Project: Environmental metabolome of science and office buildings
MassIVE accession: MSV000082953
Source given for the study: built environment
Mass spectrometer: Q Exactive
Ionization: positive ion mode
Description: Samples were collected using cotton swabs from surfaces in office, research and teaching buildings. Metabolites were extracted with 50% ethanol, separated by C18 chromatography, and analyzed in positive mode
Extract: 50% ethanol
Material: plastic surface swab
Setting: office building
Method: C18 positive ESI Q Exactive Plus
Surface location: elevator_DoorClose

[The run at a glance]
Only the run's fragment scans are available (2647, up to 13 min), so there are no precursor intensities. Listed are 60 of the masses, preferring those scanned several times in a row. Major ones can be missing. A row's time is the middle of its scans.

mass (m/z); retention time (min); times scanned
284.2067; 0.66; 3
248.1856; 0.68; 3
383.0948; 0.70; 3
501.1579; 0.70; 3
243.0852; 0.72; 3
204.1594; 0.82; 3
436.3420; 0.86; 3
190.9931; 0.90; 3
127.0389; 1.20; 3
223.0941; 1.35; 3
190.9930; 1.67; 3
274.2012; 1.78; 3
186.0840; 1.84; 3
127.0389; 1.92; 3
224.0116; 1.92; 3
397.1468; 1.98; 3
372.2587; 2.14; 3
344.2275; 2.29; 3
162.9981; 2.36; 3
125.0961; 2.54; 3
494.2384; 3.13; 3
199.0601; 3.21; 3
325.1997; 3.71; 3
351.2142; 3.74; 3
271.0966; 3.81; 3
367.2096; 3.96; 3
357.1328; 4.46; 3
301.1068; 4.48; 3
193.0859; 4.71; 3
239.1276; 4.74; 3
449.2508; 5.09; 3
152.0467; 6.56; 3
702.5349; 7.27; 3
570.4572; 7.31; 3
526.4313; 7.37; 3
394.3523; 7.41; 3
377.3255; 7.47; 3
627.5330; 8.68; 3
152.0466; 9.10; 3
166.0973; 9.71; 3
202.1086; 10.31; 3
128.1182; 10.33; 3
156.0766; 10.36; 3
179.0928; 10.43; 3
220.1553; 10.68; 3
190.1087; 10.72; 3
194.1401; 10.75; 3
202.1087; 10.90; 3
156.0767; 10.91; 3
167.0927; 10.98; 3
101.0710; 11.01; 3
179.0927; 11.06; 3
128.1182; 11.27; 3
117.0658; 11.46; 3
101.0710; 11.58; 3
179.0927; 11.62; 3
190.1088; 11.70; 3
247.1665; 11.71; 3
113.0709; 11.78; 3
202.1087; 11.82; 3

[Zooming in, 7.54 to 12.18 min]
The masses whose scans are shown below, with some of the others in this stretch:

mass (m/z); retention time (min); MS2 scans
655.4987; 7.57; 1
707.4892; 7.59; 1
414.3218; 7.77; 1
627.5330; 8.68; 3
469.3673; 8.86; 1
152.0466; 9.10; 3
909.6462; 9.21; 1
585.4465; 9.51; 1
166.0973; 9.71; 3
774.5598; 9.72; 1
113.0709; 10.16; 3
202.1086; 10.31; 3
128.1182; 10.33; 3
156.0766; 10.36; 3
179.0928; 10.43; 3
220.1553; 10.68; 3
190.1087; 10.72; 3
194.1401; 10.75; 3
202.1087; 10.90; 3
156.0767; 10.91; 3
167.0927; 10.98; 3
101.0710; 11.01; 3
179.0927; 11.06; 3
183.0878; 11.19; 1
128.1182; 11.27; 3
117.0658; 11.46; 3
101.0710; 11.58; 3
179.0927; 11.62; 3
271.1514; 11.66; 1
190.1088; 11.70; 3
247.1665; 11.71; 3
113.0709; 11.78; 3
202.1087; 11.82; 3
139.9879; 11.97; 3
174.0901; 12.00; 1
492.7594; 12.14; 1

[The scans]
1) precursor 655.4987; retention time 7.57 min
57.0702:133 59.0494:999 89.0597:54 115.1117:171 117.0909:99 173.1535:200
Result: Likely formula C34H70O11 ([M+H]+, ion C34H71O11+). (p = 0.98). Class: Organooxygen compounds.
Structure candidates for C34H70O11 [M+H]+, most likely first: CCCCOC(C)COC(C)COC(C)COC(C)COC(C)COC(C)COC(C)COC(C)COC(C)COC(C)CO 0.20; CCCCOCC(C)OCC(C)OCC(C)OCC(C)OCC(C)OCC(C)OCC(C)OCC(C)OCC(C)OCC(C)O (in silico) 0.05; not listed 0.75
Assigned peaks: 173.1535: C10H21O2+; 117.0909: C6H13O2+; 115.1117: C7H15O+; 89.0597: C4H9O2+; 59.0494: C3H7O+; 57.0702: C4H9+

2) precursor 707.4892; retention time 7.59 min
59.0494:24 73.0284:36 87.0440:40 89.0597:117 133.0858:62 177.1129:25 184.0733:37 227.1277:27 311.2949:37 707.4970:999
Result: Small ions: 133.0858 C6H13O3+, 89.0597 C4H9O2+, 87.0440 C4H7O2+, 73.0284 C3H5O2+, 59.0494 C3H7O+. Commonly read as 133.0858 (polyethylene glycol unit), 89.0597 (polyethylene glycol unit), though other structures fit.

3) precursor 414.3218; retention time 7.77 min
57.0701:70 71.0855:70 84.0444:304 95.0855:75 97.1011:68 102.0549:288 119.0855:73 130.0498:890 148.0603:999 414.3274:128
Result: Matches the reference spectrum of Glu-C18:0. Formula C23H43NO5, ion [M+H]+, structure CCCCCCCCCCCCCCCCCC(=O)NC(CCC(=O)O)C(=O)O. Chain, branch and double-bond positions are not determined.
Assigned peaks: 148.0603: C5H10NO4+; 130.0498: C5H8NO3+; 119.0855: C9H11+; 102.0549: C4H8NO2+; 97.1011: C7H13+; 95.0855: C7H11+; 84.0444: C4H6NO+

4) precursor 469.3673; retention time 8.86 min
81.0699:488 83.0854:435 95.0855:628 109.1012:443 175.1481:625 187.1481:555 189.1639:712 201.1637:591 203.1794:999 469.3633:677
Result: Tentative: methyl betulonate (C31H48O3, [M+H]+), C=C(C)C1CCC2(C(=O)OC)CCC3(C)C(CCC4C5(C)CCC(=O)C(C)(C)C5CCC43C)C12, or a close isomer. Class: Lipids and lipid-like molecules / Prenol lipids.
Assigned peaks: 469.3633: C31H49O3+ (precursor); 203.1794: C15H23+; 201.1637: C15H21+; 189.1639: C14H21+; 187.1481: C14H19+; 175.1481: C13H19+; 109.1012: C8H13+; 95.0855: C7H11+; 83.0854: C6H11+; 81.0699: C6H9+

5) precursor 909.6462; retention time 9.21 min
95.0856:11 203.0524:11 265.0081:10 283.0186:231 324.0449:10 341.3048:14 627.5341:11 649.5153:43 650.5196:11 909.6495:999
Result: The ion is C46H94NaO15+. This ion alone may not settle the call.

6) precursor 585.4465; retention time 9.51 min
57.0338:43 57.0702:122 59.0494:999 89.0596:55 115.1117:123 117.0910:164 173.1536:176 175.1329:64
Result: Candidate ion formulas, none certain: C32H61N2O7+ 0.34. Small ions: 173.1536 C10H21O2+, 117.0910 C6H13O2+, 115.1117 C7H15O+, 89.0596 C4H9O2+, 59.0494 C3H7O+, 57.0702 C4H9+.

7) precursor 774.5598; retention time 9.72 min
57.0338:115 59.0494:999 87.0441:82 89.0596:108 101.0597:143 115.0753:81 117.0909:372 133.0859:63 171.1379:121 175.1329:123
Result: Small ions: 171.1379 C10H19O2+, 133.0859 C6H13O3+, 117.0909 C6H13O2+, 115.0753 C6H11O2+, 101.0597 C5H9O2+, 89.0596 C4H9O2+, 87.0441 C4H7O2+, 59.0494 C3H7O+, 57.0338 C3H5O+.

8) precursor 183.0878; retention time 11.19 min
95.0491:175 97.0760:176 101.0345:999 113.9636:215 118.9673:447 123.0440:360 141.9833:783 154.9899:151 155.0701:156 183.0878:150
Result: Tentative composition C7H11N4O2+.

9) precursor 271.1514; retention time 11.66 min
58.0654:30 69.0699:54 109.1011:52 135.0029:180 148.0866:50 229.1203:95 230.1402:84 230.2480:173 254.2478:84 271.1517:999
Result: Small ions: 148.0866 C8H10N3+, 109.1011 C8H13+, 69.0699 C5H9+, 58.0654 C3H8N+.

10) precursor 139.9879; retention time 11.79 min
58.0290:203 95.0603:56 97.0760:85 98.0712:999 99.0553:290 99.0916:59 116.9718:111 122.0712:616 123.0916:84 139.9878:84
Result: No confident match or formula.

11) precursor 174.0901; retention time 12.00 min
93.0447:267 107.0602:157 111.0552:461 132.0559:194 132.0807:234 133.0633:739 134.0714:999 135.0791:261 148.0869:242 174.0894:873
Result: Mass differences fit C2H2O to 132.0807. Small ions: 134.0714 C7H8N3+, 132.0807 C9H10N+, 132.0559 C7H6N3+, 107.0602 C6H7N2+.

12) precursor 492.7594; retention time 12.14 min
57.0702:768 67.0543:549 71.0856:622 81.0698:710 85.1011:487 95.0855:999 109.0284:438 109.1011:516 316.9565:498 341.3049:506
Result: Small ions: 109.1011 C8H13+, 109.0284 C6H5O2+, 95.0855 C7H11+, 85.1011 C6H13+, 81.0698 C6H9+, 71.0856 C5H11+, 67.0543 C5H7+, 57.0702 C4H9+.

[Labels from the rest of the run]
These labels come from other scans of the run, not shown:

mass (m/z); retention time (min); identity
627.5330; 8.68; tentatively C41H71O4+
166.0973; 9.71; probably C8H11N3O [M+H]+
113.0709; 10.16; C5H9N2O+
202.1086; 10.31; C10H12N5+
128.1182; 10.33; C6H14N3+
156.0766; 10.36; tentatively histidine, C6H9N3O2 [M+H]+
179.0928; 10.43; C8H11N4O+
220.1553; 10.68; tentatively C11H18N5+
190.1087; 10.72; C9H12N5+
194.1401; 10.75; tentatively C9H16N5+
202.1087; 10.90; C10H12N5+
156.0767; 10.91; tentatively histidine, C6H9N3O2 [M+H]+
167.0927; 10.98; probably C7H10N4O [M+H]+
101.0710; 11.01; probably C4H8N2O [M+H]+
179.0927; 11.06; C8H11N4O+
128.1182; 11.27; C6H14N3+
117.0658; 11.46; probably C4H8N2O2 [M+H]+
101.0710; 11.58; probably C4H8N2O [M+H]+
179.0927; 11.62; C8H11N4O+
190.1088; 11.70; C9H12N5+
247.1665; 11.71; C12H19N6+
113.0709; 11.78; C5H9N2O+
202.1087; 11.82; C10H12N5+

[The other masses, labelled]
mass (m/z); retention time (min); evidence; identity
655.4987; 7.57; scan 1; probably C34H70O11 [M+H]+
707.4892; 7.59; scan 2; unknown
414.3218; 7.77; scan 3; putatively Glu-C18:0 or an isomer, C23H43NO5 [M+H]+
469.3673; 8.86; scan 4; tentatively methyl betulonate or an isomer, C31H48O3 [M+H]+
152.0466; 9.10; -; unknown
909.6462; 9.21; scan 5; probably C46H94NaO15+
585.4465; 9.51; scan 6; unknown
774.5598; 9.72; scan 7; unknown
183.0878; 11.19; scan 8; tentatively C7H11N4O2+
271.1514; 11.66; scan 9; unknown
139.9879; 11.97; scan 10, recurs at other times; unknown (perhaps background, or a peak's tail)
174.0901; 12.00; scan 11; unknown
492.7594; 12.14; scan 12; unknown